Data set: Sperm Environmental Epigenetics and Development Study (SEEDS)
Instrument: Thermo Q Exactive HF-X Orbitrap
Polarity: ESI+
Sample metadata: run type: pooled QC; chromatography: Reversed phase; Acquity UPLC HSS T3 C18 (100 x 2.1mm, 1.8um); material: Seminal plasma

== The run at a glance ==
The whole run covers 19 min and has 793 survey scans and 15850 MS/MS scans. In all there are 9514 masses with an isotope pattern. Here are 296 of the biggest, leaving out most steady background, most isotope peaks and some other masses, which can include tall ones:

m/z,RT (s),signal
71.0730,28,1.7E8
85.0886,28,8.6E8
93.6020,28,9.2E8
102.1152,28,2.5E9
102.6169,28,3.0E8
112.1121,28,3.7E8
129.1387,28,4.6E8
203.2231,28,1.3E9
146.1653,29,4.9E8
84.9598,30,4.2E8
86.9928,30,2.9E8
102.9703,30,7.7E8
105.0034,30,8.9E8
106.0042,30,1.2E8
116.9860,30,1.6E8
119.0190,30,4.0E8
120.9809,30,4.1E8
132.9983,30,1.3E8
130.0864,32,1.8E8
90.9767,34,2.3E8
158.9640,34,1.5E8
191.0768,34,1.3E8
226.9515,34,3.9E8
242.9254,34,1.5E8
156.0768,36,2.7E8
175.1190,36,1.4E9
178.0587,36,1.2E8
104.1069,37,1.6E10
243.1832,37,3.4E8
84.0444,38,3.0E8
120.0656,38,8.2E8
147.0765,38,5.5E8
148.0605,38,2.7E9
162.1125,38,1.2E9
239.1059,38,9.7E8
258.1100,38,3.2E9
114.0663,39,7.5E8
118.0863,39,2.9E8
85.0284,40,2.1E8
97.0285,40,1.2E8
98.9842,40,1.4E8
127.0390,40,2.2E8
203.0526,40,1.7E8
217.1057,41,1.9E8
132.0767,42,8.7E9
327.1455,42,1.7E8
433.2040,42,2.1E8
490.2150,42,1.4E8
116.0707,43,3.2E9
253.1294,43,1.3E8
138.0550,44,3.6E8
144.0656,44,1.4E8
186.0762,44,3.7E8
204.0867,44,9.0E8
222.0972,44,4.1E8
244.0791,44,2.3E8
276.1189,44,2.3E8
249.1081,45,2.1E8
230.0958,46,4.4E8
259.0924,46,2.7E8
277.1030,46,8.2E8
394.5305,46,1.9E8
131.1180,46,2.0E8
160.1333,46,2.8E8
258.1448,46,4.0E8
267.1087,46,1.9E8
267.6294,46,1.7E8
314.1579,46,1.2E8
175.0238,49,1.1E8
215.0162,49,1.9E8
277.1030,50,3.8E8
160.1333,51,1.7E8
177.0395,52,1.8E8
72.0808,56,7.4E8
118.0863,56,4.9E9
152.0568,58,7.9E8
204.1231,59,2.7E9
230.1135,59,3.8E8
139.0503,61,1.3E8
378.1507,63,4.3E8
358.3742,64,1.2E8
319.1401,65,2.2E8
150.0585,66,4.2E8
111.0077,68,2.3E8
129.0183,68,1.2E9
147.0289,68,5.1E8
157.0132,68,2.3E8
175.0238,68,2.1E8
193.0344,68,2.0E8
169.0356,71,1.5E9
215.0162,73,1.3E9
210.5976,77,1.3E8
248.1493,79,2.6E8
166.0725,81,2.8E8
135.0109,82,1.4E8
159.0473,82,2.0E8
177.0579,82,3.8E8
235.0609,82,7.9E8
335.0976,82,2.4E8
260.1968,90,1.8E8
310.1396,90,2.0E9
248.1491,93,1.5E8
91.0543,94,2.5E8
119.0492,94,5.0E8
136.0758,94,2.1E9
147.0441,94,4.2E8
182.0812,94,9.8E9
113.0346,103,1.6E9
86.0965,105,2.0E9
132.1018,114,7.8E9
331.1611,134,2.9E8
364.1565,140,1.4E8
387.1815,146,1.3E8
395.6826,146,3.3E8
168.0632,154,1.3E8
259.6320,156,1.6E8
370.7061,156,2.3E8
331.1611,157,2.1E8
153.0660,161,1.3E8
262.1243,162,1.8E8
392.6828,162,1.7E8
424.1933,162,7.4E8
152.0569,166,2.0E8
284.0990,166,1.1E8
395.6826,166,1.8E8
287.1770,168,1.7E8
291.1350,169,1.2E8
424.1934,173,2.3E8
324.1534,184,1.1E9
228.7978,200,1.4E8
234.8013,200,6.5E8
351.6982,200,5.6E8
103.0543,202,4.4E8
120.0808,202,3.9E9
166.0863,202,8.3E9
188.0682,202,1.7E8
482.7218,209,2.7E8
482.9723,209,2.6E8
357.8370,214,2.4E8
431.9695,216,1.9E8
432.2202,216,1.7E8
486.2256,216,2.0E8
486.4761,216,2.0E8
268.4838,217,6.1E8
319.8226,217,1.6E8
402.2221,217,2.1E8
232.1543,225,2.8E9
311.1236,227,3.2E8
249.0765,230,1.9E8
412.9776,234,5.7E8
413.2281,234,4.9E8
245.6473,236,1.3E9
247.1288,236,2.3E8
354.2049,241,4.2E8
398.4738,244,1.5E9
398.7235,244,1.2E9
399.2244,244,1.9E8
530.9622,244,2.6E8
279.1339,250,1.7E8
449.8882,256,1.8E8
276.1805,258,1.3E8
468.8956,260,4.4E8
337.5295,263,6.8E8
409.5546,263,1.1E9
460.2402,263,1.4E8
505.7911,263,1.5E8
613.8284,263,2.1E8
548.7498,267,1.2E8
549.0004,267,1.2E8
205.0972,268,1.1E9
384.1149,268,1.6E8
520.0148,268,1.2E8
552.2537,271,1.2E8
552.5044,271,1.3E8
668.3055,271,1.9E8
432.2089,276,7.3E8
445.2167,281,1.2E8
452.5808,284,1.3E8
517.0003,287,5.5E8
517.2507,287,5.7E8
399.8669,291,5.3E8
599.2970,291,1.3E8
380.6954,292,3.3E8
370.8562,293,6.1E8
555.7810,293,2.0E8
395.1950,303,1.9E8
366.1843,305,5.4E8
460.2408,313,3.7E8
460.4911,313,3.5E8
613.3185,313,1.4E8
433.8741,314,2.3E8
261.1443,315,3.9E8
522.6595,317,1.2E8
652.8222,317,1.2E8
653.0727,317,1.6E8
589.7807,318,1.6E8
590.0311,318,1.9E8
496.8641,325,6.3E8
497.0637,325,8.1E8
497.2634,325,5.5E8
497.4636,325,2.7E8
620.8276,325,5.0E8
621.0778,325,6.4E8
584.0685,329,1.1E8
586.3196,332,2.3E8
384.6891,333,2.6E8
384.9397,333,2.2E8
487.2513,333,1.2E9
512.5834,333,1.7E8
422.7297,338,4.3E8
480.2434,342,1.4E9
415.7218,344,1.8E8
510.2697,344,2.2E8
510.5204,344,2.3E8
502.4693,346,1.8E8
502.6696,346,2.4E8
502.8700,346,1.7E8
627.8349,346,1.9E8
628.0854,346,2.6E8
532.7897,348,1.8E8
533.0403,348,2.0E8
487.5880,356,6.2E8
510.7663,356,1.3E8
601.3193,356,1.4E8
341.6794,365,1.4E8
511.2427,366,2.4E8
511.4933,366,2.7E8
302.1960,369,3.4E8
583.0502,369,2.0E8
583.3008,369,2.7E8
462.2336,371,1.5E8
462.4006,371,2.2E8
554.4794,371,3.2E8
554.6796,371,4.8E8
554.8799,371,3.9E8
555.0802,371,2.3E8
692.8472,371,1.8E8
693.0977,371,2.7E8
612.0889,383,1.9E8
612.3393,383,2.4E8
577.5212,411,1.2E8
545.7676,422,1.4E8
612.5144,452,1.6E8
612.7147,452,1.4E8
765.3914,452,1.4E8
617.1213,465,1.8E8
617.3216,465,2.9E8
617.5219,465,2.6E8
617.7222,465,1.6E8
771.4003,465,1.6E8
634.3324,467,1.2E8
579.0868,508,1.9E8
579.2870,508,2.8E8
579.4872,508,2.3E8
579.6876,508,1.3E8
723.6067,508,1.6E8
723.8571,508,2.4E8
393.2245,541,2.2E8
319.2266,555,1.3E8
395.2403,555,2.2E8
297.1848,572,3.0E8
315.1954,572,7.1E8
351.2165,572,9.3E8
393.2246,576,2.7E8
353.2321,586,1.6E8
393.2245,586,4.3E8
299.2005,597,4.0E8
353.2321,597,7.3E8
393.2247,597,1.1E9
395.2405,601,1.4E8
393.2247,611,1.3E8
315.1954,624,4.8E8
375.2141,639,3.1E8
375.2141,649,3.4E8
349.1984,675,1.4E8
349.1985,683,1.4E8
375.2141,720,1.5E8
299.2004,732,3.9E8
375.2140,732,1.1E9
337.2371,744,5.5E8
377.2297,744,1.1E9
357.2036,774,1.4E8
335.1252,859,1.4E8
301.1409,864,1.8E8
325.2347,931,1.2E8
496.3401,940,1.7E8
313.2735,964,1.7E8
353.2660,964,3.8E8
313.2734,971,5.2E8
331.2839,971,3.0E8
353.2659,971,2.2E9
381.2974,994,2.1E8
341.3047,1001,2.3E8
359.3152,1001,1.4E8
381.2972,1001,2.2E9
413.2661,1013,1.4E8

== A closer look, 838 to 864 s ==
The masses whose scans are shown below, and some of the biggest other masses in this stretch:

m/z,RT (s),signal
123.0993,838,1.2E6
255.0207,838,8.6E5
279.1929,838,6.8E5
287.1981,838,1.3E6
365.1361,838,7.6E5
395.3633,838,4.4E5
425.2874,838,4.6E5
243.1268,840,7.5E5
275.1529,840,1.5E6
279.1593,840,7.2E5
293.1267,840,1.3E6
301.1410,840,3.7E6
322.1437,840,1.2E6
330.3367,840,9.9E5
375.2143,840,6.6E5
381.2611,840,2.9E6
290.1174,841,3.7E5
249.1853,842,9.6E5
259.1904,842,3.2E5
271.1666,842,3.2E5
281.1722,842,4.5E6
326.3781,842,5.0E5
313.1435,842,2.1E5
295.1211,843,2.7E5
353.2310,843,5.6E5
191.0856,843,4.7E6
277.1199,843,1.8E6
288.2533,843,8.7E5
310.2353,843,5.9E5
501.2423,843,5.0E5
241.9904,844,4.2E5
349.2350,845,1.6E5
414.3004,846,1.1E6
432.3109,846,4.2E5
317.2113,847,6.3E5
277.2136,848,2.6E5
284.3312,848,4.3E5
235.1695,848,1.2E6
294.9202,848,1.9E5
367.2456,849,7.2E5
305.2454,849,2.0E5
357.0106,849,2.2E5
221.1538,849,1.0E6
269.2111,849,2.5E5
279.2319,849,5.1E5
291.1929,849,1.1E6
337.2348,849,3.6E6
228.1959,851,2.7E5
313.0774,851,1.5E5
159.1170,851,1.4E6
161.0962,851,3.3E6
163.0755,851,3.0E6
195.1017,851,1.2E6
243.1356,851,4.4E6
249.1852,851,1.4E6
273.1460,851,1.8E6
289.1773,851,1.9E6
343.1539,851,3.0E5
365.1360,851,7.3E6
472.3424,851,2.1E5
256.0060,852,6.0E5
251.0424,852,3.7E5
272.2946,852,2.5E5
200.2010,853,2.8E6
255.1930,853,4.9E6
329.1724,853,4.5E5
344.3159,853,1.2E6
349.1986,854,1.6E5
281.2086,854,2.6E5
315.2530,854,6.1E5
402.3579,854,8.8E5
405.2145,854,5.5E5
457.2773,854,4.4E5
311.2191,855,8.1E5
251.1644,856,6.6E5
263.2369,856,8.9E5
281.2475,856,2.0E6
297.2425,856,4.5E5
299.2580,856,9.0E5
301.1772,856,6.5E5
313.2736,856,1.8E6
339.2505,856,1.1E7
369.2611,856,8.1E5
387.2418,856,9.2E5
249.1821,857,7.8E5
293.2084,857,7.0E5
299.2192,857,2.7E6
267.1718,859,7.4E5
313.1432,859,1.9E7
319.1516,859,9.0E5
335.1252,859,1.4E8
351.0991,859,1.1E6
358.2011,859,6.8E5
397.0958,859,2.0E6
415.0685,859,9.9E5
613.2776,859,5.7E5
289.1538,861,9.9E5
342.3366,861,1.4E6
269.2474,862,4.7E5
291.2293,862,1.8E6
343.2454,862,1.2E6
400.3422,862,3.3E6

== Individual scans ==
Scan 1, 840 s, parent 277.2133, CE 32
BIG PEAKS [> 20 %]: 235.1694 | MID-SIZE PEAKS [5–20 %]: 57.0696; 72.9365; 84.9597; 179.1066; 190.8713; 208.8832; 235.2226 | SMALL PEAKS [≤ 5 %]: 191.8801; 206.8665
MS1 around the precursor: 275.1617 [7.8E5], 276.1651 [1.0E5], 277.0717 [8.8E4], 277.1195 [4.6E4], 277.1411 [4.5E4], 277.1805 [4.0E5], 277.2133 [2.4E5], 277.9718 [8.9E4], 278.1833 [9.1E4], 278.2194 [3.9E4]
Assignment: Best ion formula, uncertain: C18H29O2+. Confidence 0.72. The spectrum may be mixed.
Assigned peaks: 235.1694 = C15H23O2+; 179.1066 = C11H15O2+; 57.0696 = C4H9+

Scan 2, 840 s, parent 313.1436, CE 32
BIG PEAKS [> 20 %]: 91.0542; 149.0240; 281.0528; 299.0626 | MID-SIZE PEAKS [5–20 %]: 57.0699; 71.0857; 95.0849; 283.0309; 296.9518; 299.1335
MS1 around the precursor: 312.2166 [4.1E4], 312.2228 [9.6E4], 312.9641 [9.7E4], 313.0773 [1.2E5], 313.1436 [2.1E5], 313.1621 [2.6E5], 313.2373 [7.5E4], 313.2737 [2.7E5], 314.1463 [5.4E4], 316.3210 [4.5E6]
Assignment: Fragments with one fitting formula: 91.0542 C7H7+, 71.0857 C5H11+, 57.0699 C4H9+. Often a marker: 91.0542 (benzyl or tropylium); isomers are possible. No formula scored well. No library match. The spectrum may be mixed.

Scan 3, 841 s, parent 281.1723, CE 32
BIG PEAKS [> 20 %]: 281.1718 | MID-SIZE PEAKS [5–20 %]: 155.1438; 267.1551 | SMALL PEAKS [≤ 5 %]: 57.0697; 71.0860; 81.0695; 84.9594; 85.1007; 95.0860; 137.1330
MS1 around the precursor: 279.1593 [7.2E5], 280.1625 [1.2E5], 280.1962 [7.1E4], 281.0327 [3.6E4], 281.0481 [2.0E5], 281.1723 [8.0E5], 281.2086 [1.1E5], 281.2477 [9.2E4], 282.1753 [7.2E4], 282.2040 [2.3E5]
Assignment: Likely formula C14H26O4 ([M+Na]+, ion C14H26NaO4+). Another ion of the same compound would help confirm this. Confidence 0.88.
Assigned peaks: 281.1718 = C14H26NaO4+ (precursor); 155.1438 = C10H19O+; 137.1330 = C10H17+; 95.0860 = C7H11+; 85.1007 = C6H13+; 81.0695 = C6H9+; 71.0860 = C5H11+; 57.0697 = C4H9+

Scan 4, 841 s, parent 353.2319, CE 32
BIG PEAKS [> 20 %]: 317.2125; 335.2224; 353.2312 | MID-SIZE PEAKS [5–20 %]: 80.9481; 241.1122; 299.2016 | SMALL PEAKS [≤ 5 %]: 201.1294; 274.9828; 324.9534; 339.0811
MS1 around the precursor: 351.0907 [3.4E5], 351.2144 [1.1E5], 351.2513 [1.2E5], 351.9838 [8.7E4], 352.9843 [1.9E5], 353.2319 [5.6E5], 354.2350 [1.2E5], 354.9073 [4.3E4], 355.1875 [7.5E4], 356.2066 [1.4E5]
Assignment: Ion formula C20H33O5+; adduct and structure open. Confidence 1.00.
Ranked candidates for C20H32O5 [M+H]+: 0.13 13,14-dihydro-15-keto Prostaglandin D2, CCCCCC(=O)CCC1C(=O)CC(O)C1CC=CCCCC(=O)O; 0.03 CC1=C2CCC3(O)CC2(CC(O)C2(O)C1CC(O)C2(C)C)CC3(C)O; 0.03 Prostaglandin H2, CCCCCC(O)C=CC1C2CC(OO2)C1CC=CCCCC(=O)O; 0.81 other
Assigned peaks: 353.2312 = C20H33O5+ (precursor); 335.2224 = C20H31O4+; 317.2125 = C20H29O3+; 299.2016 = C20H27O2+

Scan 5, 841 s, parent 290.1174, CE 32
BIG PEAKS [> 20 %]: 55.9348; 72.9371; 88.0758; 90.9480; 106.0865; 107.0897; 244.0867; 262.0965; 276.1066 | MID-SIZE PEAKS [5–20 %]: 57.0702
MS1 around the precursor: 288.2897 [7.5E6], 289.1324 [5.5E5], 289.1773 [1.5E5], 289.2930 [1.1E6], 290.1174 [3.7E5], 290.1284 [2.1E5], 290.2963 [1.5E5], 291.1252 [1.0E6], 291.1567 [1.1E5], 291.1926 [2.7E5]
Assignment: Probably not a sample metabolite as such: iron adduct ion, FeC12H26O4+. Confidence 0.68. The spectrum may be mixed.

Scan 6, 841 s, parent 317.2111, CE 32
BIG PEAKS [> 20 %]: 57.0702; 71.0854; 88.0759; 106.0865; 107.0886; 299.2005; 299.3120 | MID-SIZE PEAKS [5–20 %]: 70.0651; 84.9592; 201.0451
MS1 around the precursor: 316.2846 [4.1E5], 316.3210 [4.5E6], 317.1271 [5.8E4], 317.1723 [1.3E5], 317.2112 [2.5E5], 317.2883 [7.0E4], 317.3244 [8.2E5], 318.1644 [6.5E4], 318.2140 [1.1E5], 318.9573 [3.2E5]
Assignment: Fragments with one fitting formula: 106.0865 C4H12NO2+, 88.0759 C4H10NO+, 71.0854 C5H11+, 70.0651 C4H8N+, 57.0702 C4H9+. Often a marker: 70.0651 (proline immonium); isomers are possible. No formula scored well. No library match. The spectrum may be mixed.

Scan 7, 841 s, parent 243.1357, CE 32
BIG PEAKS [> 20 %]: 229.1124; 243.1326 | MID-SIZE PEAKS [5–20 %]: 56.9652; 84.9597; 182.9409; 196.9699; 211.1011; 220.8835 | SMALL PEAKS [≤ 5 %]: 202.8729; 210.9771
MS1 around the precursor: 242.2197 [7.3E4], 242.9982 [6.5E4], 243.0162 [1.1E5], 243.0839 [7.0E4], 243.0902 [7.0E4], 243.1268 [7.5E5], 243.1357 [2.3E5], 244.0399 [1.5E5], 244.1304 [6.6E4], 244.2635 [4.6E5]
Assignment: Ion formula C14H20NaO2+; adduct and structure open. Another ion of the same compound would help confirm this. Much of the strong signal is not assigned to this ion. The spectrum may be mixed.

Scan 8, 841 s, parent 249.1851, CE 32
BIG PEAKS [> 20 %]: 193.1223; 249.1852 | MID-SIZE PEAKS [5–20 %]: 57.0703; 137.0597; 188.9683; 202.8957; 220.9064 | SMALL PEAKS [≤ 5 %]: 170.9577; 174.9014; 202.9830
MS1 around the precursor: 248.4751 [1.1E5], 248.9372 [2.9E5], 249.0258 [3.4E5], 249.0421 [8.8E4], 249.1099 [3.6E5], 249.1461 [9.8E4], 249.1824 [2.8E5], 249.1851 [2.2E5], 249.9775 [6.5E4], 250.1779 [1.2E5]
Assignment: Likely 3',5'-Bis(tert-butyl)-4'-hydroxyacetophenone, CC(=O)c1cc(C(C)(C)C)c(O)c(C(C)(C)C)c1 (C16H24O2, [M+H]+). Confidence 0.71. The spectrum may be mixed.
Ranked candidates for C16H24O2 [M+H]+: 0.71 3',5'-Bis(tert-butyl)-4'-hydroxyacetophenone, CC(=O)c1cc(C(C)(C)C)c(O)c(C(C)(C)C)c1; 0.29 other
Assigned peaks: 249.1852 = C16H25O2+ (precursor); 193.1223 = C12H17O2+ from *c1cc(C(C)=O)cc(C(C)(C)C)c1O; 137.0597 = C8H9O2+; 57.0703 = C4H9+ from *C(C)(C)C

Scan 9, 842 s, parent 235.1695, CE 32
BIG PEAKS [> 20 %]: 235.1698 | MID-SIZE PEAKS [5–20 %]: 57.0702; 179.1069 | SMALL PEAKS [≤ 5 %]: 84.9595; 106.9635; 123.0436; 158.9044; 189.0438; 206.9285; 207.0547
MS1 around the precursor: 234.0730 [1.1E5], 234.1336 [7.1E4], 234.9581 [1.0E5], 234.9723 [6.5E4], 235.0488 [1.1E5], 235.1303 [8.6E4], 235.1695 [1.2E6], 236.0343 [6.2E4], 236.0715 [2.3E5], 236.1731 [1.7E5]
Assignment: Ion formula C15H23O2+; adduct and structure open. A better scan would help confirm this. Confidence 0.98.
Ranked candidates for C15H22O2 [M+H]+: 0.13 Petasol, C=C(C)C1CC2(C)C(=CC1=O)CCC(O)C2C; 0.05 3,5-Ditert-butyl-4-hydroxybenzaldehyde, CC(C)(C)c1cc(C=O)cc(C(C)(C)C)c1O; 0.82 other
Assigned peaks: 235.1698 = C15H23O2+ (precursor); 179.1069 = C11H15O2+; 123.0436 = C7H7O2+; 57.0702 = C4H9+

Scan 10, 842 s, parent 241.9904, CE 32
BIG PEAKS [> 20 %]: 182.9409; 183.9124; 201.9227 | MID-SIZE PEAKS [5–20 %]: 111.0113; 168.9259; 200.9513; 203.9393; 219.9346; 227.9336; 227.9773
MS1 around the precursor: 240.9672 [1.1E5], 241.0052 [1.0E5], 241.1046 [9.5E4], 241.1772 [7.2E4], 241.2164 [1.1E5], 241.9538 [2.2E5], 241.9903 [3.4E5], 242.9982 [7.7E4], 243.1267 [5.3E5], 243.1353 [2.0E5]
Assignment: Likely inorganic or metal-containing ion. Confidence 0.80.

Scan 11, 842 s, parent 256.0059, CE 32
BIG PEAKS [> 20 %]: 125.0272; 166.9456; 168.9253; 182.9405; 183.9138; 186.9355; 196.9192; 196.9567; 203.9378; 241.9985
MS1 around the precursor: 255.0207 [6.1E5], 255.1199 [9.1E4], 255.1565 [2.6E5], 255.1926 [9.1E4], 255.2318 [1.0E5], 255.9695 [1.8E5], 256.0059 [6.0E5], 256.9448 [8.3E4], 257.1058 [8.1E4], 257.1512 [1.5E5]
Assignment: Likely inorganic or metal-containing ion. Confidence 0.80.

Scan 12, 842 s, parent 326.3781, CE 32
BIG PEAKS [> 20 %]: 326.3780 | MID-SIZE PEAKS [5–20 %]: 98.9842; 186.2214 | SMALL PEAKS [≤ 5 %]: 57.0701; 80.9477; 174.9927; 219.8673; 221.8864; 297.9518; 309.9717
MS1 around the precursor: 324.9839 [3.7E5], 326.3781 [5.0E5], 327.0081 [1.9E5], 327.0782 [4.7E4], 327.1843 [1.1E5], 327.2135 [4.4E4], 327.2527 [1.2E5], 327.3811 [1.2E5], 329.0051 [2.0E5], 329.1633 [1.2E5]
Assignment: Ion formula C22H48N+; adduct and structure open.

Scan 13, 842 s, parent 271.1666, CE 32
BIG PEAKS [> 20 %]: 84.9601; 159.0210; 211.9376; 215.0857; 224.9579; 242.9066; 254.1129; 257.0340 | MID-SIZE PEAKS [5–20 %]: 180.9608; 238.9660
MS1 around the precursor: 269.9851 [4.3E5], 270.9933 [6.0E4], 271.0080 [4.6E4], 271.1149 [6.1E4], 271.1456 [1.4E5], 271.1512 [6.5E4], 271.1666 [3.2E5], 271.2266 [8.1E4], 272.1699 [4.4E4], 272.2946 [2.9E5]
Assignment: Appears at about the same time as scan 8, and together they fit one molecule, C16H24O2, as [M+H]+ there and [M+Na]+ here. The ion is then C16H24NaO2+.

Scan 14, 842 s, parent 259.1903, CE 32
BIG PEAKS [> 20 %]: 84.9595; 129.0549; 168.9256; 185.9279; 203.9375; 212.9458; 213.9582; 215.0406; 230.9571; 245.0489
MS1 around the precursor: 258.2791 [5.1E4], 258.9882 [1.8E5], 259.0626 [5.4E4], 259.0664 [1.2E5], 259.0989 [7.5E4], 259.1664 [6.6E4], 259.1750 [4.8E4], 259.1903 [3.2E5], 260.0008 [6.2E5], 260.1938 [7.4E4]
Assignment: Appears at about the same time as scan 3, and together they fit one molecule, C14H26O4, as [M+Na]+ there and [M+H]+ here. The ion is then C14H27O4+.

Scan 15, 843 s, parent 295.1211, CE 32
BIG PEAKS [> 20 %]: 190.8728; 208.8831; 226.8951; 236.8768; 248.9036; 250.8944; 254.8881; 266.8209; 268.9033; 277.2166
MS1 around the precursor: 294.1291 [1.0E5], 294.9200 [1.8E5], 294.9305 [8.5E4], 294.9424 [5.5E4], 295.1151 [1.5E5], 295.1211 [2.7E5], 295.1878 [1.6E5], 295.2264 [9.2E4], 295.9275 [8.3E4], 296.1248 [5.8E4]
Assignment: No formula scored well. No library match. The spectrum may be mixed.

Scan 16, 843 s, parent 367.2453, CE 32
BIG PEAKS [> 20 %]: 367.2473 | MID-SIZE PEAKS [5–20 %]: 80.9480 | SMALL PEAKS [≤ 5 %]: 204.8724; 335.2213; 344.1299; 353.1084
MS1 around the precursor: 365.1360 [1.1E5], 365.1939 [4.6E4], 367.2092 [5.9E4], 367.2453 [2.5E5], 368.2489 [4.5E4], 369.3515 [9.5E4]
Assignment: Best ion formula, uncertain: C19H36NaO5+.

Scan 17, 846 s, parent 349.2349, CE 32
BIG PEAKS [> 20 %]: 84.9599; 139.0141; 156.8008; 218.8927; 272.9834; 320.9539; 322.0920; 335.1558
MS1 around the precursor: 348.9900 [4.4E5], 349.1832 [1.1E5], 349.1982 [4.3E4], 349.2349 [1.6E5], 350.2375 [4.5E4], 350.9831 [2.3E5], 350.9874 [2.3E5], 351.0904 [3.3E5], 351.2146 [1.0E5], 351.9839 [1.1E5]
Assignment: Best ion formula, uncertain: C19H34NaO4+. Another ion of the same compound would help confirm this. The spectrum may be mixed.

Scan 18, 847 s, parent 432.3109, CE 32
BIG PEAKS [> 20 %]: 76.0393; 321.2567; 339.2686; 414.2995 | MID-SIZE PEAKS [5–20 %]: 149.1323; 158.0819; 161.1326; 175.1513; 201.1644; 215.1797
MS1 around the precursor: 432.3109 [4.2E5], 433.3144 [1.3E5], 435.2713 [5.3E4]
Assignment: Ion formula C26H42NO4+; adduct and structure open. Confidence 1.00. Likely class: Steroids and steroid derivatives.
Assigned peaks: 414.2995 = C26H40NO3+; 339.2686 = C24H35O+; 215.1797 = C16H23+; 201.1644 = C15H21+; 161.1326 = C12H17+; 158.0819 = C7H12NO3+; 149.1323 = C11H17+; 76.0393 = C2H6NO2+

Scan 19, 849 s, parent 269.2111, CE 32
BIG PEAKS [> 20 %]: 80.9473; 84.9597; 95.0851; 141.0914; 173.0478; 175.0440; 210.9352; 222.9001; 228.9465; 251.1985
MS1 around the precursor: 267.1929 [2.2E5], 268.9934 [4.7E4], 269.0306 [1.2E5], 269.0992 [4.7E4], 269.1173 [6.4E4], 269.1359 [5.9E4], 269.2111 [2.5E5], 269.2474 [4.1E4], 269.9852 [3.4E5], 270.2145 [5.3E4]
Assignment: Ion formula C16H29O3+; adduct and structure open. A better scan would help confirm this. Much of the strong signal is not assigned to this ion. The spectrum may be mixed.

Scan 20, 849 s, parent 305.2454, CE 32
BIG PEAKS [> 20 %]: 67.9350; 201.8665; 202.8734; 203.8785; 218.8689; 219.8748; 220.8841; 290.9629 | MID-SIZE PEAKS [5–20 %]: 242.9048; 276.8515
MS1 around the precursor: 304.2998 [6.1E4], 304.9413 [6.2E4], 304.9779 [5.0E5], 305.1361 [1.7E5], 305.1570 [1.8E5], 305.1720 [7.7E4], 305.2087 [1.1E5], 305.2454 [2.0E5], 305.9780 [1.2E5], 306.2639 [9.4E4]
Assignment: Ion formula C18H34NaO2+; adduct and structure open. Another ion of the same compound would help confirm this. Much of the strong signal is not assigned to this ion. The spectrum may be mixed.

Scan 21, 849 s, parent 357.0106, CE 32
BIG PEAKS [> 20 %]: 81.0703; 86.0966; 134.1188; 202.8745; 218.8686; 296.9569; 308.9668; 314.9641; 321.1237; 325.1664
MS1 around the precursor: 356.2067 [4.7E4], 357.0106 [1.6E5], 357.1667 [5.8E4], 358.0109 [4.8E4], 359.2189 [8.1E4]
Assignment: Likely inorganic or metal-containing ion. A better scan would help confirm this. Confidence 0.78.

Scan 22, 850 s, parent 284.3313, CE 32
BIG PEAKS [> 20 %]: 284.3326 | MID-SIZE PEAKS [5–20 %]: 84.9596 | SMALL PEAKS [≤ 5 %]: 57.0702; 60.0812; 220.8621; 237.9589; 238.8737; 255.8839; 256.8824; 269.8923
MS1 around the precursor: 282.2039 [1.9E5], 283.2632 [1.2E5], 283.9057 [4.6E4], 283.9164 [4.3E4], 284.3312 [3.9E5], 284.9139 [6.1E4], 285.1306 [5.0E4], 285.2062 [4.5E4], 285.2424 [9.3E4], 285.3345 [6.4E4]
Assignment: Best ion formula, uncertain: C19H42N+. This spectrum alone may not be enough to confirm it.

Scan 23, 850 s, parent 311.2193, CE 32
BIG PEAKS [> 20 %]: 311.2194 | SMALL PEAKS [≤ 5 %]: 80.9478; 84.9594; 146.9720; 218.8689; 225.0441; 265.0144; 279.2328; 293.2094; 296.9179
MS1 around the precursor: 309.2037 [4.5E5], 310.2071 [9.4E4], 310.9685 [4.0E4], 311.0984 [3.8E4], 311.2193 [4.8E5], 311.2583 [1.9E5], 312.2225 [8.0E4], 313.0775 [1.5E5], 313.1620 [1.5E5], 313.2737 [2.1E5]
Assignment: Best ion formula, uncertain: C16H32NaO4+. A better scan would help confirm this.

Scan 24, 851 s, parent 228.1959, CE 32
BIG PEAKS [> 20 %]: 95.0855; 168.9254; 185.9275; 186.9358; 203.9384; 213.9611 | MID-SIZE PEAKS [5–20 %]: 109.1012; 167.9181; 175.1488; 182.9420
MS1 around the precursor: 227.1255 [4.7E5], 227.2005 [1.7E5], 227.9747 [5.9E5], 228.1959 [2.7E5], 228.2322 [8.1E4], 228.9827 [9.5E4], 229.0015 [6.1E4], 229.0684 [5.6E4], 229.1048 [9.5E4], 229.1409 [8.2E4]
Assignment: Best ion formula, uncertain: C13H26NO2+. This spectrum alone may not be enough to confirm it. Much of the strong signal is not assigned to this ion. The spectrum may be mixed.

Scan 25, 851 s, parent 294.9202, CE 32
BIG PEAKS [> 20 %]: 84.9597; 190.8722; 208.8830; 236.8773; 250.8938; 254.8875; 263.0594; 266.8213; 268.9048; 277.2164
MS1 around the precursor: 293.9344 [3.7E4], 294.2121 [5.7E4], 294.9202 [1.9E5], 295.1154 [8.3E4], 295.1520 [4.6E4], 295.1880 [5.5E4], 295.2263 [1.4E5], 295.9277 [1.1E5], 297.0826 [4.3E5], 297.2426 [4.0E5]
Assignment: Likely inorganic or metal-containing ion. Confidence 0.80. The spectrum may be mixed.

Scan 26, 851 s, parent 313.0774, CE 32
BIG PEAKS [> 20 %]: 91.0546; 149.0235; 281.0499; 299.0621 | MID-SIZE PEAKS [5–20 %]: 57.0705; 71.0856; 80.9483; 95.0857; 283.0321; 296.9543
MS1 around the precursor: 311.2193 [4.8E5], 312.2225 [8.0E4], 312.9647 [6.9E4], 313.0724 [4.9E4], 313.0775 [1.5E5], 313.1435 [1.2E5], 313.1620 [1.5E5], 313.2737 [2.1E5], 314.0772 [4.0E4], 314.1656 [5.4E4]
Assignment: Fragments with one fitting formula: 95.0857 C7H11+, 91.0546 C7H7+, 71.0856 C5H11+. Often a marker: 91.0546 (benzyl or tropylium); isomers are possible. No formula scored well. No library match. The spectrum may be mixed.

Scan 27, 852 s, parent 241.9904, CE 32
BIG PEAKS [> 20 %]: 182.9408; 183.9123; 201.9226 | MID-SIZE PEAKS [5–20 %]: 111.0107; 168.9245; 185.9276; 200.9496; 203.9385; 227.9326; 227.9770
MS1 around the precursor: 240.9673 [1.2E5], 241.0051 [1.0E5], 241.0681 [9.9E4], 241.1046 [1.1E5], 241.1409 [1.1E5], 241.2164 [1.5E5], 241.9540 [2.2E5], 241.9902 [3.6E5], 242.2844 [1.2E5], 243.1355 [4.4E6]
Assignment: Likely inorganic or metal-containing ion. Confidence 0.80.

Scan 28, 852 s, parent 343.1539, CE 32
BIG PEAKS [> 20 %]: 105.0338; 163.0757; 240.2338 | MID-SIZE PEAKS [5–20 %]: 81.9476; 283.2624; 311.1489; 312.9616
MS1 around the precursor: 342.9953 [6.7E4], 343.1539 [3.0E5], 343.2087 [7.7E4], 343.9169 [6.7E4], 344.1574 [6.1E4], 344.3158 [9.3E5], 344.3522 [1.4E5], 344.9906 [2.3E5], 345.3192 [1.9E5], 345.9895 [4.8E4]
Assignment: [M+H]+ of C20H22O5; best candidate, uncertain: Di(propylene glycol) dibenzoate, CC(COCC(C)OC(=O)c1ccccc1)OC(=O)c1ccccc1. Confidence 0.58.
Ranked candidates for C20H22O5 [M+H]+: 0.58 Di(propylene glycol) dibenzoate, CC(COCC(C)OC(=O)c1ccccc1)OC(=O)c1ccccc1; 0.11 2-(2-benzoyloxypropoxy)propyl benzoate, CC(COC(=O)c1ccccc1)OCC(C)OC(=O)c1ccccc1; 0.10 3-(3-benzoyloxypropoxy)propyl benzoate, O=C(OCCCOCCCOC(=O)c1ccccc1)c1ccccc1; 0.09 2-(1-benzoyloxypropan-2-yloxy)propyl benzoate, CC(COC(=O)c1ccccc1)OC(C)COC(=O)c1ccccc1; 0.12 other
Assigned peaks: 163.0757 = C10H11O2+; 105.0338 = C7H5O+

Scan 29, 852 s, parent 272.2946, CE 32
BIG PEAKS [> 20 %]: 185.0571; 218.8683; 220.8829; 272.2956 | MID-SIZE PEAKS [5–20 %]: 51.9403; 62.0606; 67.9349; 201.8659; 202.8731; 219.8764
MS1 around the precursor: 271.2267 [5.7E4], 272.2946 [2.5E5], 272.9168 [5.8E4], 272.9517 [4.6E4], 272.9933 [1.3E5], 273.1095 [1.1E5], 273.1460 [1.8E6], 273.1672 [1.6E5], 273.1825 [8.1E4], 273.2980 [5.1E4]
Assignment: Best ion formula, uncertain: C17H38NO+. This spectrum alone may not be enough to confirm it. Much of the strong signal is not assigned to this ion. The spectrum may be mixed.

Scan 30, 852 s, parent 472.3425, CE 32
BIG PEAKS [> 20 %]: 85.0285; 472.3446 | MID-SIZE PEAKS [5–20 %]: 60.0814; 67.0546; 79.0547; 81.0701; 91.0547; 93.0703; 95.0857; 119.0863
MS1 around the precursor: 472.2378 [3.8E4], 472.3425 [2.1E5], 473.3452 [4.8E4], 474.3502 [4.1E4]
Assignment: Ion formula C29H46NO4+; adduct and structure open. Confidence 1.00.
Assigned peaks: 472.3446 = C29H46NO4+ (precursor); 119.0863 = C9H11+; 95.0857 = C7H11+; 93.0703 = C7H9+; 91.0547 = C7H7+; 85.0285 = C4H5O2+; 81.0701 = C6H9+; 79.0547 = C6H7+; 67.0546 = C5H7+; 60.0814 = C3H10N+

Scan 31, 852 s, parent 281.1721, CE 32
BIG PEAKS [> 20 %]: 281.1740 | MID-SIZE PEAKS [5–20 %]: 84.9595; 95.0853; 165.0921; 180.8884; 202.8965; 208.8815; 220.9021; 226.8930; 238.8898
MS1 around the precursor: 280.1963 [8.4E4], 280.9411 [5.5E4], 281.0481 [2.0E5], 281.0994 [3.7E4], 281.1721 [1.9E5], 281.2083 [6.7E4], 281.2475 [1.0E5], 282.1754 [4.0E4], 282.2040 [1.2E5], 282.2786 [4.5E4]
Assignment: Best ion formula, uncertain: C14H26NaO4+. A better scan would help confirm this. The spectrum may be mixed.

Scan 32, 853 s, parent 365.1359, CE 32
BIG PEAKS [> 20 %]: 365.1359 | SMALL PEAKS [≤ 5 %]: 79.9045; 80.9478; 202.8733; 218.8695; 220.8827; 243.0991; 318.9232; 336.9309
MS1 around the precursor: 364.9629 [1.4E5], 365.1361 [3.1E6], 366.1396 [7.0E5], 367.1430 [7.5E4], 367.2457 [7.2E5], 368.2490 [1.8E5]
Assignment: Comes out with scan 28, and together they fit one molecule, C20H22O5, as [M+H]+ there and [M+Na]+ here. So this ion is probably C20H22NaO5+.

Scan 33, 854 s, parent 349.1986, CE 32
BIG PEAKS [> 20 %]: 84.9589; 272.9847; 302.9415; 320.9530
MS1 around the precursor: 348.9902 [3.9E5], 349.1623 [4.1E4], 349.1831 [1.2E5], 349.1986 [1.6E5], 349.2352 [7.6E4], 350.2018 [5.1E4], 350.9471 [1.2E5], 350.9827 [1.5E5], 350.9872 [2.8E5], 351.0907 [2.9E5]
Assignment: Best ion formula, uncertain: C18H30NaO5+. Another ion of the same compound would help confirm this. The spectrum may be mixed.

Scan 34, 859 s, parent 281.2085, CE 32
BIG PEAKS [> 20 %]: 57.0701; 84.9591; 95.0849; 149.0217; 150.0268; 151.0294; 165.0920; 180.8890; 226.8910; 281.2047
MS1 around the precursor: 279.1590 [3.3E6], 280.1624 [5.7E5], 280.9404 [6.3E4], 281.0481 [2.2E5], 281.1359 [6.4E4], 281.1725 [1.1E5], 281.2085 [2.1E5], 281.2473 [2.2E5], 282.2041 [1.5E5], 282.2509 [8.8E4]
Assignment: Fragments with one fitting formula: 57.0701 C4H9+. No formula scored well. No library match. The spectrum may be mixed.

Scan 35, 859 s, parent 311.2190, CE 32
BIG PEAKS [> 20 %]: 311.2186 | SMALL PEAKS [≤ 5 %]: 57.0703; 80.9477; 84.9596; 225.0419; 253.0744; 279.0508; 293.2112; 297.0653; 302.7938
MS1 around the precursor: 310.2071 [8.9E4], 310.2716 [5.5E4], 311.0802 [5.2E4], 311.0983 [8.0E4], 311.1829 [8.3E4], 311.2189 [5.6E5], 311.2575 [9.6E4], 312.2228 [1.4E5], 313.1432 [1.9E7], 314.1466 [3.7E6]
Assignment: Best ion formula, uncertain: C16H32NaO4+. A better scan would help confirm this.

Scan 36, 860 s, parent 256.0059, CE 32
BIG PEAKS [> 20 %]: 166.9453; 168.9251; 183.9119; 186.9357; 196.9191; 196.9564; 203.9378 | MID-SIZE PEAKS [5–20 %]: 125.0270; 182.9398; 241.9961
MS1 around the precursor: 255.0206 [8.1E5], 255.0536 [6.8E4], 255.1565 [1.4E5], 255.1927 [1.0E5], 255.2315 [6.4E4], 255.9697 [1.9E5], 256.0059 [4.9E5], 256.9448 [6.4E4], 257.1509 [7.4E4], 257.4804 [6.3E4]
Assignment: Likely inorganic or metal-containing ion. Confidence 0.80.

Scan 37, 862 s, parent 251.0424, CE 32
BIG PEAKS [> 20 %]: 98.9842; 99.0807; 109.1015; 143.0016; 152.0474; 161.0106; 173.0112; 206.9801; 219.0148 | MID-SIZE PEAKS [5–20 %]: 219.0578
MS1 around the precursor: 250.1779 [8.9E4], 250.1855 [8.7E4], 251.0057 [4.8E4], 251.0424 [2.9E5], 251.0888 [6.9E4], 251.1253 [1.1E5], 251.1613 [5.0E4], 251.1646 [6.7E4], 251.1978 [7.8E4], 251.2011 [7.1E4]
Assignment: Likely metal adduct ion. Confidence 0.53. The spectrum may be mixed.

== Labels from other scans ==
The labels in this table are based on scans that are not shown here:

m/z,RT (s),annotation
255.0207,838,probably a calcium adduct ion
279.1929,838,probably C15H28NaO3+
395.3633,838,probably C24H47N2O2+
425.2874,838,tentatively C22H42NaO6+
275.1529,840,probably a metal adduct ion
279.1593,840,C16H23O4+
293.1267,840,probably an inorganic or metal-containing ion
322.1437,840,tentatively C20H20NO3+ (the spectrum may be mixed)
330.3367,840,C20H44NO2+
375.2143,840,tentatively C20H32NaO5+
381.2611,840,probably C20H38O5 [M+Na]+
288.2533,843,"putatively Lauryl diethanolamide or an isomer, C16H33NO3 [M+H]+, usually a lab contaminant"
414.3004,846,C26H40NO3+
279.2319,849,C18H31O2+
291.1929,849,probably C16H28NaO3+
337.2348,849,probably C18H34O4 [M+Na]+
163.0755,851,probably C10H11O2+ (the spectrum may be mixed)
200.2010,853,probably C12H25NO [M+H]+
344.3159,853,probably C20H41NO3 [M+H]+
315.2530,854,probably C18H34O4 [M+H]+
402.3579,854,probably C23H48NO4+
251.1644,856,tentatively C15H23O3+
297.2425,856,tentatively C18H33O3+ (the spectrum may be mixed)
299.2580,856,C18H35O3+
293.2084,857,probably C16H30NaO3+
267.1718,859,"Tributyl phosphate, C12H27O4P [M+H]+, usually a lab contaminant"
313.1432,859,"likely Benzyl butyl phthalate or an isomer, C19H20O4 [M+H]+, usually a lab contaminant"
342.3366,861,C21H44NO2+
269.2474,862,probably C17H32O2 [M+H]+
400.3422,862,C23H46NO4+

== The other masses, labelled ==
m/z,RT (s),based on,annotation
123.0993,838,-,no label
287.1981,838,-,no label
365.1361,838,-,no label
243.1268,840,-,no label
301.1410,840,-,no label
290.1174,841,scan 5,probably an iron adduct ion
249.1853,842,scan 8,"likely 3',5'-Bis(tert-butyl)-4'-hydroxyacetophenone, C16H24O2 [M+H]+ (the spectrum may be mixed), usually a lab contaminant"
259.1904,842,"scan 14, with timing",probably [M+H]+ of the molecule that gives 281.1722 (C14H26O4)
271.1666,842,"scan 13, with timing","probably [M+Na]+ of the molecule that gives 249.1853 (likely 3',5'-Bis(tert-butyl)-4'-hydroxyacetophenone), usually a lab contaminant"
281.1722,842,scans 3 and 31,probably C14H26O4 [M+Na]+
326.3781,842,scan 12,probably C22H48N+
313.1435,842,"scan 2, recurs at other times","no label (perhaps background, or a peak's tail)"
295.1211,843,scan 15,no label
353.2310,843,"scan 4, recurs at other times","C20H33O5+ (perhaps background, or a peak's tail)"
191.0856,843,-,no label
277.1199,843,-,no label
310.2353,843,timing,"probably [M+Na]+ of the molecule that gives 288.2533 (putatively Lauryl diethanolamide or an isomer), usually a lab contaminant"
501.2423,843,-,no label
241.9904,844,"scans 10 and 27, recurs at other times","probably an inorganic or metal-containing ion (perhaps background, or a peak's tail)"
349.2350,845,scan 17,tentatively C19H34NaO4+ (the spectrum may be mixed)
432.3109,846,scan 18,C26H42NO4+
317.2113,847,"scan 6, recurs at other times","no label (perhaps background, or a peak's tail)"
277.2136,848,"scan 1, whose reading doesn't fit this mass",no label
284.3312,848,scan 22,tentatively C19H42N+
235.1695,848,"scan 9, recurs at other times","probably C15H23O2+ (perhaps background, or a peak's tail)"
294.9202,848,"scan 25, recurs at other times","probably an inorganic or metal-containing ion (perhaps background, or a peak's tail)"
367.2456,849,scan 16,tentatively C19H36NaO5+
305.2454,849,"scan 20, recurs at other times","probably C18H34NaO2+ (the spectrum may be mixed) (perhaps background, or a peak's tail)"
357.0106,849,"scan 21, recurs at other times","probably an inorganic or metal-containing ion (perhaps background, or a peak's tail)"
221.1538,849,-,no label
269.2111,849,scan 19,probably C16H29O3+ (the spectrum may be mixed)
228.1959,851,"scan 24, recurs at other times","tentatively C13H26NO2+ (the spectrum may be mixed) (perhaps background, or a peak's tail)"
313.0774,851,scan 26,no label
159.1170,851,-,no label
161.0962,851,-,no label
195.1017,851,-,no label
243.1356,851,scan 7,probably C14H20NaO2+ (the spectrum may be mixed)
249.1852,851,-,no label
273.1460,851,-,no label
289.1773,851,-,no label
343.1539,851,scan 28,"tentatively Di(propylene glycol) dibenzoate, C20H22O5 [M+H]+, usually a lab contaminant"
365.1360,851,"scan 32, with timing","probably [M+Na]+ of the molecule that gives 343.1539 (tentatively Di(propylene glycol) dibenzoate), usually a lab contaminant"
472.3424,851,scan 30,C29H46NO4+
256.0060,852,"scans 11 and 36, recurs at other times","probably an inorganic or metal-containing ion (perhaps background, or a peak's tail)"
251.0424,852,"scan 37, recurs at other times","probably a metal adduct ion (perhaps background, or a peak's tail)"
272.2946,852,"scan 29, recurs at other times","tentatively C17H38NO+ (the spectrum may be mixed) (perhaps background, or a peak's tail)"
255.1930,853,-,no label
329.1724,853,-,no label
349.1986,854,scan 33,tentatively C18H30NaO5+ (the spectrum may be mixed)
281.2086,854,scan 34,no label
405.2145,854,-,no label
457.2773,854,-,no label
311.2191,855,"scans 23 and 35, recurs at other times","tentatively C16H32NaO4+ (perhaps background, or a peak's tail)"
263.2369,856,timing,probably [M+H-2H2O]+ of the molecule that gives 299.2580 (C18H34O3)
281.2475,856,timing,probably [M+H-H2O]+ of the molecule that gives 299.2580 (C18H34O3)
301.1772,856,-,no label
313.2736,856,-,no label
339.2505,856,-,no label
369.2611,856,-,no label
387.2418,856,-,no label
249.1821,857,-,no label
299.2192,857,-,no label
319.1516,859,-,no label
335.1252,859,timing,"probably [M+Na]+ of the molecule that gives 313.1432 (likely Benzyl butyl phthalate or an isomer), usually a lab contaminant"
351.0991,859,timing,"probably [M+K]+ of the molecule that gives 313.1432 (likely Benzyl butyl phthalate or an isomer), usually a lab contaminant"
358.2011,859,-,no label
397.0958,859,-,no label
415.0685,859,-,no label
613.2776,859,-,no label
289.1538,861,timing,"probably [M+Na]+ of the molecule that gives 267.1718 (Tributyl phosphate), usually a lab contaminant"
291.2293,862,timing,probably [M+Na]+ of the molecule that gives 269.2474 (C17H32O2)
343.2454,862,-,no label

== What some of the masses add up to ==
- At 842 s, 2 masses probably come from one molecule, likely 3',5'-Bis(tert-butyl)-4'-hydroxyacetophenone (C16H24O2), usually a lab contaminant: 249.1853 [M+H]+ and 271.1666 [M+Na]+.
- At 842 s, 2 masses probably come from one molecule, C14H26O4: 281.1722 [M+Na]+ and 259.1904 [M+H]+.
- At 843 s, 2 masses probably come from one molecule, putatively Lauryl diethanolamide or an isomer (C16H33NO3), usually a lab contaminant: 288.2533 [M+H]+ and 310.2353 [M+Na]+.
- At 851 s, 2 masses probably come from one molecule, tentatively Di(propylene glycol) dibenzoate (C20H22O5), usually a lab contaminant: 343.1539 [M+H]+ and 365.1360 [M+Na]+.
- At 856 s, 3 masses probably come from one molecule, C18H34O3: 299.2580 [M+H]+, 281.2475 [M+H-H2O]+ and 263.2369 [M+H-2H2O]+.
- At 859 s, 3 masses probably come from one molecule, likely Benzyl butyl phthalate or an isomer (C19H20O4), usually a lab contaminant: 313.1432 [M+H]+, 335.1252 [M+Na]+ and 351.0991 [M+K]+.
- At 859 s, 2 masses probably come from one molecule, Tributyl phosphate (C12H27O4P), usually a lab contaminant: 267.1718 [M+H]+ and 289.1538 [M+Na]+.
- At 862 s, 2 masses probably come from one molecule, C17H32O2: 269.2474 [M+H]+ and 291.2293 [M+Na]+.